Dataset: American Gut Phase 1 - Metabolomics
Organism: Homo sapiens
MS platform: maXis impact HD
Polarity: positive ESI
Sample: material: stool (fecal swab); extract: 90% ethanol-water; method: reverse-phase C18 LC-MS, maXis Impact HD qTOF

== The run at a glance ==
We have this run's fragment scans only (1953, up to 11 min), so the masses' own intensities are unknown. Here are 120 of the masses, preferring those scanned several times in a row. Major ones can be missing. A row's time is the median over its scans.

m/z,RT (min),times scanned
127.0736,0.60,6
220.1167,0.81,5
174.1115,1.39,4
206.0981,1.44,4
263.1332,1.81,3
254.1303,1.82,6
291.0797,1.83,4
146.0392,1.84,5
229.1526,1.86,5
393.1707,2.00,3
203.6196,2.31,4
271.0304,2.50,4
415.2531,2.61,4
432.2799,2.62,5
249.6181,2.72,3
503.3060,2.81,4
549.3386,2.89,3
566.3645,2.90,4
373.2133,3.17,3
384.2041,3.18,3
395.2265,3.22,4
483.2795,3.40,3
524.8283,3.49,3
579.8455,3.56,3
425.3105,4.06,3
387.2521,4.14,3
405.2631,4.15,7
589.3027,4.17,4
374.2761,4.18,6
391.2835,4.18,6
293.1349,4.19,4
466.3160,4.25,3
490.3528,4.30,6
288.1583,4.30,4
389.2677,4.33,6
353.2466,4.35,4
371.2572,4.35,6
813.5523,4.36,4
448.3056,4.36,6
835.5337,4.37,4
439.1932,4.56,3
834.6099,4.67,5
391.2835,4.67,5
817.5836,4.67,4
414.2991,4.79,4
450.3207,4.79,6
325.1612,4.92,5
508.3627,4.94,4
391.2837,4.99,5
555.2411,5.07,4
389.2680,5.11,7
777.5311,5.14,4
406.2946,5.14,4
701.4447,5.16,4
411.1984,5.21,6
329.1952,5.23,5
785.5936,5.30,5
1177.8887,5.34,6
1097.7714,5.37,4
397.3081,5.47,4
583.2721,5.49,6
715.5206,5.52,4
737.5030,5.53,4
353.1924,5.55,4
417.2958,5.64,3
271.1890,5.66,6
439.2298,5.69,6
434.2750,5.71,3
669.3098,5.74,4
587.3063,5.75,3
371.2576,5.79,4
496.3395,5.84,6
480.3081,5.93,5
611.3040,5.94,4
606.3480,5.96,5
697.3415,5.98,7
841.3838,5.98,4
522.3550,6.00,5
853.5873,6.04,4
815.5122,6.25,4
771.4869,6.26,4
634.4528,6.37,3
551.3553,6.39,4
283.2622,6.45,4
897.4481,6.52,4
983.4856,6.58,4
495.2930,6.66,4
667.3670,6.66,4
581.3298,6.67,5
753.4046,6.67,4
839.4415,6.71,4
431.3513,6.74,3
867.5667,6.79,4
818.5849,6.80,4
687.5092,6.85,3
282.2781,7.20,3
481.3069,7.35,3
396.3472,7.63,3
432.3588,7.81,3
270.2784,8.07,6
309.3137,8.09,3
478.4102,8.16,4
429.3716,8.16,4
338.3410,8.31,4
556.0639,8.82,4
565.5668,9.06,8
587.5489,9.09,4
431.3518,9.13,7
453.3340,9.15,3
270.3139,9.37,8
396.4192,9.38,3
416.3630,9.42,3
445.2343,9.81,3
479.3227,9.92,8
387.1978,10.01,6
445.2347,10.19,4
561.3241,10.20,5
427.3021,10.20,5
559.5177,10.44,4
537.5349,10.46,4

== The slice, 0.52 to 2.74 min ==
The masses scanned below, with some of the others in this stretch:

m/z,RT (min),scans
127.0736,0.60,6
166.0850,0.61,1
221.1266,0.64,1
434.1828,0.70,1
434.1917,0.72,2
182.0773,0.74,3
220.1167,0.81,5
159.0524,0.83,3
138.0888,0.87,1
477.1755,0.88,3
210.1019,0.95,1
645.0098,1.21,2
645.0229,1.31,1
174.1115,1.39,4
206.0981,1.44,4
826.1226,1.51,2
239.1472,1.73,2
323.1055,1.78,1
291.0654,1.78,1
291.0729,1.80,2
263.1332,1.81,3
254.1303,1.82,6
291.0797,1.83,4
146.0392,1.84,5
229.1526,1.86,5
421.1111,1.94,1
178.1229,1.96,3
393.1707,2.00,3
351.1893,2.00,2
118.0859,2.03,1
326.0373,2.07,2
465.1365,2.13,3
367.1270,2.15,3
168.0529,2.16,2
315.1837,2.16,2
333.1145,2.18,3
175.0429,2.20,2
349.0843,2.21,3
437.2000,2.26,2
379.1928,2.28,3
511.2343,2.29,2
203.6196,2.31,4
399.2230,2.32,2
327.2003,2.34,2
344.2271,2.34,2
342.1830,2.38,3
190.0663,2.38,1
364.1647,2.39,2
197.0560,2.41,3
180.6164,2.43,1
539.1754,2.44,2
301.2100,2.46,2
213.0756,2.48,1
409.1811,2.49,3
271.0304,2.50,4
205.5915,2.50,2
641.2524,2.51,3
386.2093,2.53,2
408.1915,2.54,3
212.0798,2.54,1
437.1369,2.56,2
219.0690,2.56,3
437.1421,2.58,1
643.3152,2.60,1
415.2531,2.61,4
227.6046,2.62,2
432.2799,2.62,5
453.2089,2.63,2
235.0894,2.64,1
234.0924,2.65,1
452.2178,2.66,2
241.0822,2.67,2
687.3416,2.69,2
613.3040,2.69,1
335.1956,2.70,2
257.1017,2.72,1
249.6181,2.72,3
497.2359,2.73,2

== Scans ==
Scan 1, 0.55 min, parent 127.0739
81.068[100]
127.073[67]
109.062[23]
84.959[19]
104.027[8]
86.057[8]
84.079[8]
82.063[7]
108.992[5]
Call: Tentative composition C5H12NaO2+. A better scan would help confirm this. (p = 0.63).
Peak assignments:
  127.073 C5H12NaO2+ precursor
  109.062 C5H10NaO+ (loss of H2O)

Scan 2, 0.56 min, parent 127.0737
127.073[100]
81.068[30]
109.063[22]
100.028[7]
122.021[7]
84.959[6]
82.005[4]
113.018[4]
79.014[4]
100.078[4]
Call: Tentative composition C5H12NaO2+. A better scan would help confirm this. (p = 0.58).
Peak assignments:
  127.073 C5H12NaO2+ precursor
  109.063 C5H10NaO+ (loss of H2O)

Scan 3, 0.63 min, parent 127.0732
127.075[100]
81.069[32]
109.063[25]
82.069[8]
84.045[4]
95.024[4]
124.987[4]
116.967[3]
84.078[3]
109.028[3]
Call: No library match. Formula: undetermined. Losses from the precursor: H2O to 109.063. By mass alone: 81.069 C6H9+.

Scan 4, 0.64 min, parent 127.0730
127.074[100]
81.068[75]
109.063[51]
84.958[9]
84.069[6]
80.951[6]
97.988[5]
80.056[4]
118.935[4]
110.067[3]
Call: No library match. Candidate ion formulas, none certain: C5H12NaO2+ 0.09. Losses from the precursor: H2O to 109.063, CH2O2 to 81.068.

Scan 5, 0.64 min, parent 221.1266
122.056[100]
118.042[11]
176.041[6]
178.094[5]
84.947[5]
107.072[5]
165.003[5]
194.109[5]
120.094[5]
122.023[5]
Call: Composition C10H18N2NaO2+; not identified further. A better scan would help confirm this. (p = 0.91).
Peak assignments:
  122.056 C5H9NNaO+ (loss of C5H9NO)

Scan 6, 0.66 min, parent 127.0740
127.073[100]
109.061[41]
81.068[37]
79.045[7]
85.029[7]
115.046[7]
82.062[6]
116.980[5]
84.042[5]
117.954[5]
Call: Tentative composition C5H12NaO2+. A better scan would help confirm this. (p = 0.68).
Peak assignments:
  127.073 C5H12NaO2+ precursor
  109.061 C5H10NaO+ (loss of H2O)

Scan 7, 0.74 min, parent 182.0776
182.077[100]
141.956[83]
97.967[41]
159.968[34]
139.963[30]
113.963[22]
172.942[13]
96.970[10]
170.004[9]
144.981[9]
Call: Reads as inorganic or metal-containing ion. (p = 0.80)

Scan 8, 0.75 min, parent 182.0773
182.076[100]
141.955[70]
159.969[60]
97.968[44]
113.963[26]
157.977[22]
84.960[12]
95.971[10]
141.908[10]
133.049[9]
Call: Reads as inorganic or metal-containing ion. (p = 0.80)

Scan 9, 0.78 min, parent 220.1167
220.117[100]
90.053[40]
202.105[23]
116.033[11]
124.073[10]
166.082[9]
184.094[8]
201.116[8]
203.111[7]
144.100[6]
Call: Composition C9H18NO5+; not identified further. A better scan would help confirm this.

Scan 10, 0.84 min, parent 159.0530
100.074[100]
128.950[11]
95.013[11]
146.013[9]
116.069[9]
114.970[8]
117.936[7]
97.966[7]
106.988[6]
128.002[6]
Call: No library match. Formula: undetermined.

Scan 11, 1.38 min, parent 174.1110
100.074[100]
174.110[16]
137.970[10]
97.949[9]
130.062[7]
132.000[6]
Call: Tentative composition C8H16NO3+. A better scan would help confirm this. Some main peaks are unassigned, so the spectrum may be mixed.

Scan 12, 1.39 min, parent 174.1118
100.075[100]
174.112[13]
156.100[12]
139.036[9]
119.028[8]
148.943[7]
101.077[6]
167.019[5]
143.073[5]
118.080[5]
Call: Likely formula C8H15NO3 ([M+H]+, ion C8H16NO3+). A better scan would help confirm this. (p = 0.78).
Peak assignments:
  174.112 C8H16NO3+ precursor
  100.075 C5H10NO+ (loss of C3H6O2)

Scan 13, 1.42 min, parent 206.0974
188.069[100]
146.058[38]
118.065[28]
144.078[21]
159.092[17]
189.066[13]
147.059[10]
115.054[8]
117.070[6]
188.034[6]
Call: Tentative composition C15H12N+. Possibly formed in the source. Some main peaks are unassigned, so the spectrum may be mixed.

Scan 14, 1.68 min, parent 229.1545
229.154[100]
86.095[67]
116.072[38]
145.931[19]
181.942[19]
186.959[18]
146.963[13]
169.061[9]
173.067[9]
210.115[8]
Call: Likely formula C11H20N2O3 ([M+H]+, ion C11H21N2O3+).

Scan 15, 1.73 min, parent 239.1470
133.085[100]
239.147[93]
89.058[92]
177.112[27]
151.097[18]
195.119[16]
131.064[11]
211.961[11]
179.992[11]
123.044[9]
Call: Likely pentaethylene glycol, OCCOCCOCCOCCOCCO (C10H22O6, [M+H]+). (p = 0.73). Class: Organooxygen compounds.
Structure candidates for C10H22O6 [M+H]+, most likely first:
  pentaethylene glycol, OCCOCCOCCOCCOCCO, p=0.73
  none of these, p=0.27
Peak assignments:
  239.147 C10H23O6+ precursor
  177.112 C8H17O4+ from *CCOCCOCCOCCO
  133.085 C6H13O3+ from *CCOCCOCCO
  123.044 C7H7O2+
  89.058 C4H9O2+ from *CCOCCO

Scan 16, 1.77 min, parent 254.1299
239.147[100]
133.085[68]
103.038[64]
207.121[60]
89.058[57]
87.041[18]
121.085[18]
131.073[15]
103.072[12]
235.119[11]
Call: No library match. Formula: undetermined.

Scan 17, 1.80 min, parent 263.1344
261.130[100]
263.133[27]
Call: Tentative composition C12H20N2NaO3+. This ion alone may not settle the call.

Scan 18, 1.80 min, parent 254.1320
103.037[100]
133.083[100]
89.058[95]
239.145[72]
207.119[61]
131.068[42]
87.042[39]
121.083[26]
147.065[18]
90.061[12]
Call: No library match. Formula: undetermined. By mass alone: 103.037 C4H7O3+, 89.058 C4H9O2+.

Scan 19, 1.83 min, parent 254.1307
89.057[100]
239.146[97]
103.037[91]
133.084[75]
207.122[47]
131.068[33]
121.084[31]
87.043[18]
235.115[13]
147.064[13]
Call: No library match. Formula: undetermined.

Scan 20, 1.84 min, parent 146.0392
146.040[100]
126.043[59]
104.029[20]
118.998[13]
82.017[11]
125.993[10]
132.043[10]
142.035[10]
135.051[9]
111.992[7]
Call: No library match. Formula: undetermined. Losses from the precursor: C2H2O to 104.029.

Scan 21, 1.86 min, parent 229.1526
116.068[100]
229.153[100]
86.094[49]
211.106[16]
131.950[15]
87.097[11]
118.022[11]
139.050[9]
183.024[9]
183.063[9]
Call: Composition C11H21N2O3+; not identified further. A better scan would help confirm this. Some main peaks are unassigned, so the spectrum may be mixed.

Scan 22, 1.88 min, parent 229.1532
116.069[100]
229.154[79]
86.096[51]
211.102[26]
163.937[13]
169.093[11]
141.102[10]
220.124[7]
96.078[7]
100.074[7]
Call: Likely formula C11H20N2O3 ([M+H]+, ion C11H21N2O3+). (p = 0.88). Class: Carboxylic acids and derivatives. A better scan would help confirm this.
Structure candidates for C11H20N2O3 [M+H]+, most likely first:
  Leucylproline, CC(C)CC(N)C(=O)N1CCCC1C(=O)O, p=0.27
  H-Ile-Pro-OH, CCC(C)C(N)C(=O)N1CCCC1C(=O)O, p=0.14
  none of these, p=0.59
Peak assignments:
  229.154 C11H21N2O3+ precursor
  141.102 C7H13N2O+ (loss of C4H8O2)
  116.069 C5H10NO2+ (loss of C6H11NO)
  86.096 C5H12N+ (loss of C6H9NO3)

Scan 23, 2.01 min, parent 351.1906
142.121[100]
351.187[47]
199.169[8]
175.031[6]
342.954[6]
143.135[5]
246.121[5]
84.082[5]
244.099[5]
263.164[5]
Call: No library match. Candidate ion formulas, none certain: C18H27N2O5+ 0.09.

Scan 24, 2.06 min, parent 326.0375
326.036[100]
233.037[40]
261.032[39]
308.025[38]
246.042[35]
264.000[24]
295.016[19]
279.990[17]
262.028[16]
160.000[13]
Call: Likely Urothion, CSc1c(C(O)CO)sc2nc3nc(N)[nH]c(=O)c3nc12 (C11H11N5O3S2, [M+H]+). (p = 0.83).
Structure candidates for C11H11N5O3S2 [M+H]+, most likely first:
  Urothion, CSc1c(C(O)CO)sc2nc3nc(N)[nH]c(=O)c3nc12, p=0.83
  none of these, p=0.17
Peak assignments:
  326.036 C11H12N5O3S2+ precursor
  308.025 C11H10N5O2S2+ (loss of H2O)
  264.000 C9H6N5OS2+ from *c1sc2nc3nc(N)[nH]c(=O)c3nc2c1SC
  262.028 C11H8N3O3S+ (loss of H4N2S)
  246.042 C10H8N5OS+ (loss of CH4O2S)
  160.000 C4H6N3S2+ (loss of C7H6N2O3)

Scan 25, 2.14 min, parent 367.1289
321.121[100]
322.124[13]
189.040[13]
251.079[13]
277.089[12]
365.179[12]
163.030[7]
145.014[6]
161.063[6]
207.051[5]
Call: Tentative composition C20H19N2O5+. A better scan would help confirm this. (p = 0.81).
Peak assignments:
  321.121 C19H17N2O3+ (loss of CH2O2)
  251.079 C15H11N2O2+ (loss of C5H8O3)
  145.014 C5H5O5+

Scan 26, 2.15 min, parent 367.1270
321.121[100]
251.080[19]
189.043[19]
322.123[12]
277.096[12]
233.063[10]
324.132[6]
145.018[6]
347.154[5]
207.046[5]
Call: Likely formula C18H17F3N2O3 ([M+H]+, ion C18H18F3N2O3+). A better scan would help confirm this. (p = 0.80).
Structure candidates for C18H17F3N2O3 [M+H]+, most likely first:
  Ridogrel, O=C(O)CCCCON=C(c1cccnc1)c1cccc(C(F)(F)F)c1, p=0.25
  none of these, p=0.75
Peak assignments:
  321.121 C17H16F3N2O+ (loss of CH2O2)
  277.096 C14H14FN2O3+ (loss of C4H4F2)

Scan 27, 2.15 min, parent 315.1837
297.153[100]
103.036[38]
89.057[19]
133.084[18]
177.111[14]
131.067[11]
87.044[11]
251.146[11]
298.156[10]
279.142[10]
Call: Reads as magnesium adduct ion (MgC15H31O3S+). (p = 0.50)

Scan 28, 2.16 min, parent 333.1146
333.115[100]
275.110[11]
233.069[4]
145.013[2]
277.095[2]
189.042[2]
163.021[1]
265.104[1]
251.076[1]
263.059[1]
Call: Tentative composition C12H22NaO9+. A better scan would help confirm this. (p = 0.86).
Peak assignments:
  333.115 C12H22NaO9+ precursor
  251.076 C9H15O8+ (loss of C3H7NaO)
  163.021 C3H8NaO6+ (loss of C9H14O3)
  145.013 C5H5O5+

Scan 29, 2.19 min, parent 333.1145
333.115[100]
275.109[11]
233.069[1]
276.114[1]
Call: Tentative composition C12H22NaO9+. A better scan would help confirm this. (p = 0.86)

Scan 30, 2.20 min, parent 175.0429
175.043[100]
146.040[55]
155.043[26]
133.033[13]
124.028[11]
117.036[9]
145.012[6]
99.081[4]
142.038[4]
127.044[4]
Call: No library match. Formula: undetermined. Losses from the precursor: C2H2O to 133.033. By mass alone: 99.081 C6H11O+.

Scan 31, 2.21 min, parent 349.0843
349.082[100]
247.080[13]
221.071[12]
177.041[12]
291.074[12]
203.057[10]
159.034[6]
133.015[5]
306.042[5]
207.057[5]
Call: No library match. Formula: undetermined.

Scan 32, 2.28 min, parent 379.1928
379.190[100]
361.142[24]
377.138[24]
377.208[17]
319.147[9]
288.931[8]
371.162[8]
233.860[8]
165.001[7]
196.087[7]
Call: Tentative composition C15H32NaO9+. This ion alone may not settle the call.

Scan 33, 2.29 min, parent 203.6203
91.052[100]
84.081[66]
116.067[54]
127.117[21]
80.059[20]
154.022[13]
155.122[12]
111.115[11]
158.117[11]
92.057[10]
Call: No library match. Formula: undetermined.

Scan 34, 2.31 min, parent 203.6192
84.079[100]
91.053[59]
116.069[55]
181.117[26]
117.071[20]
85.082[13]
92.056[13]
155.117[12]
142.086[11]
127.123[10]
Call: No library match. Formula: undetermined.

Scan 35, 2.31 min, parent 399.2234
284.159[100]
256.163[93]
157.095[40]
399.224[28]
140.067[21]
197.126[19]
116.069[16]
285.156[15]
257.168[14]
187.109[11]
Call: Likely formula C18H30N4O6 ([M+H]+, ion C18H31N4O6+). A better scan would help confirm this. (p = 0.72).
Peak assignments:
  399.224 C18H31N4O6+ precursor
  284.159 C13H22N3O4+ (loss of C5H9NO2)
  256.163 C12H22N3O3+ (loss of C6H9NO3)
  116.069 C5H10NO2+

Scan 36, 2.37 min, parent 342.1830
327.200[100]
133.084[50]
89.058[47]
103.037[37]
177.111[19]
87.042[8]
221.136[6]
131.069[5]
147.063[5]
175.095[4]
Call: Reads as magnesium adduct ion (MgC18H28N3S+). (p = 0.64)

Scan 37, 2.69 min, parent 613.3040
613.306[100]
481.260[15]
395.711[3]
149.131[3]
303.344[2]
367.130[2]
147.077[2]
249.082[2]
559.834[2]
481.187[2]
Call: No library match. Formula: undetermined. Losses from the precursor: C5H8O4 to 481.260. By mass alone: 149.131 C11H17+.

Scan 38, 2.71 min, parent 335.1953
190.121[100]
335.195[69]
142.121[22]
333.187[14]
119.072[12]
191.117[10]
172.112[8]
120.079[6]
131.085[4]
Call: Likely formula C18H26N2O4 ([M+H]+, ion C18H27N2O4+). (p = 0.88).
Structure candidates for C18H26N2O4 [M+H]+, most likely first:
  CC(=O)C(C)NC(Cc1ccccc1)C(=O)NC(C(=O)O)C(C)C (in silico), p=0.14
  none of these, p=0.86
Peak assignments:
  335.195 C18H27N2O4+ precursor
  191.117 C11H15N2O+ (loss of C7H12O3)
  190.121 C12H16NO+ (loss of C6H11NO3)
  172.112 C12H14N+ (loss of C6H13NO4)
  142.121 C8H16NO+ (loss of C10H11NO3)
  131.085 C10H11+

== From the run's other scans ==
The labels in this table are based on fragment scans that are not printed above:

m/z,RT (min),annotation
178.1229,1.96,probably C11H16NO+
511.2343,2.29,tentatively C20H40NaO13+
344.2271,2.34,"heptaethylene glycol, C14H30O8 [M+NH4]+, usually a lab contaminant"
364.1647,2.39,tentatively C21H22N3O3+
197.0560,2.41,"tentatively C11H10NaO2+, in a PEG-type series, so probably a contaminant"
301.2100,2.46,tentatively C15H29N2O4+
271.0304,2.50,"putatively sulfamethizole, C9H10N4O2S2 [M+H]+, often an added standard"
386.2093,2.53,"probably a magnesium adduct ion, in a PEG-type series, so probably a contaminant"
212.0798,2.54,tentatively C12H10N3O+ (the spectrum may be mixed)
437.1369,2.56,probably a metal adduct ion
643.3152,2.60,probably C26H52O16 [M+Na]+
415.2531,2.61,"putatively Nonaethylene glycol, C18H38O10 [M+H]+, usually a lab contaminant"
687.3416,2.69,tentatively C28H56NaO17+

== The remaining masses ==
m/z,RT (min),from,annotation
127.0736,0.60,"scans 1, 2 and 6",tentatively C5H12NaO2+
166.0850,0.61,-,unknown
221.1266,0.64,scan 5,probably C10H18N2NaO2+
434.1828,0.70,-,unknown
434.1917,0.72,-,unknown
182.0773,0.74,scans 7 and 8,probably an inorganic or metal-containing ion
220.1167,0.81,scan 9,probably C9H18NO5+
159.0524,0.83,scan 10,unknown
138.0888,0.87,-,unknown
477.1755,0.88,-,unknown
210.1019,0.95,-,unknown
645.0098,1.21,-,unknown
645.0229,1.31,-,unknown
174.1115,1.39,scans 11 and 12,probably C8H15NO3 [M+H]+
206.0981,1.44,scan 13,tentatively C15H12N+ (the spectrum may be mixed)
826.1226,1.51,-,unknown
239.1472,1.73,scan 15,"likely pentaethylene glycol, C10H22O6 [M+H]+, usually a lab contaminant"
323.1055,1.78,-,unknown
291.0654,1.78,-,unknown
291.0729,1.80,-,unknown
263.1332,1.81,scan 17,tentatively C12H20N2NaO3+
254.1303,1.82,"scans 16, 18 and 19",unknown
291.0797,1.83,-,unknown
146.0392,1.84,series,"probably a PEG-type polymer or detergent, one of a series with steps of C2H4O"
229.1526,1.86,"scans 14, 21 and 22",probably C11H20N2O3 [M+H]+
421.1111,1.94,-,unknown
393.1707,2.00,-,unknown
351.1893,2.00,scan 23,unknown
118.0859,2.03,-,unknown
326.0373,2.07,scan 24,"likely Urothion, C11H11N5O3S2 [M+H]+"
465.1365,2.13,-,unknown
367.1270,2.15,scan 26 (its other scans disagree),probably C18H17F3N2O3 [M+H]+
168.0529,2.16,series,"probably a PEG-type polymer or detergent, one of a series with steps of C2H4O"
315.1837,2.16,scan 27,probably a magnesium adduct ion
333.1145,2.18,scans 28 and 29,tentatively C12H22NaO9+
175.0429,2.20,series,"probably a PEG-type polymer or detergent, one of a series with steps of C2H4O"
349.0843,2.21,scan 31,unknown
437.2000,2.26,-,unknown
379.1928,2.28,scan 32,tentatively C15H32NaO9+
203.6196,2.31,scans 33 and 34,unknown
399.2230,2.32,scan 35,probably C18H30N4O6 [M+H]+
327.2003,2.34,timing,"probably [M+H]+ of the molecule that gives 344.2271 (heptaethylene glycol), usually a lab contaminant"
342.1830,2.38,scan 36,"probably a magnesium adduct ion, in a PEG-type series, so probably a contaminant"
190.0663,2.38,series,"probably a PEG-type polymer or detergent, one of a series with steps of C2H4O"
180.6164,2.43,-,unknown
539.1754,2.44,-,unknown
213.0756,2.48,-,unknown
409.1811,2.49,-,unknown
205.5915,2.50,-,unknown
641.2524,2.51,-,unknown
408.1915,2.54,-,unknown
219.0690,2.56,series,"probably a PEG-type polymer or detergent, one of a series with steps of C2H4O"
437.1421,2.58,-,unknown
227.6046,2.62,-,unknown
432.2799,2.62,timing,"probably [M+NH4]+ of the molecule that gives 415.2531 (putatively Nonaethylene glycol), usually a lab contaminant"
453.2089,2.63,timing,"probably [M+K]+ of the molecule that gives 415.2531 (putatively Nonaethylene glycol), usually a lab contaminant"
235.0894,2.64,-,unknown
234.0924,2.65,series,"probably a PEG-type polymer or detergent, one of a series with steps of C2H4O"
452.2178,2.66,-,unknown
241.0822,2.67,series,"probably a PEG-type polymer or detergent, one of a series with steps of C2H4O"
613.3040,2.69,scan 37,unknown
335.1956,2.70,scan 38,probably C18H26N2O4 [M+H]+
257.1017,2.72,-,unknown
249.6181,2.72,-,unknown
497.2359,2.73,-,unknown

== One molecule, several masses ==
- At 2.34 min, 2 masses probably come from one molecule, heptaethylene glycol (C14H30O8), usually a lab contaminant: 344.2271 [M+NH4]+ and 327.2003 [M+H]+.
- At 2.61 min, 3 masses probably come from one molecule, putatively Nonaethylene glycol (C18H38O10), usually a lab contaminant: 415.2531 [M+H]+, 432.2799 [M+NH4]+ and 453.2089 [M+K]+.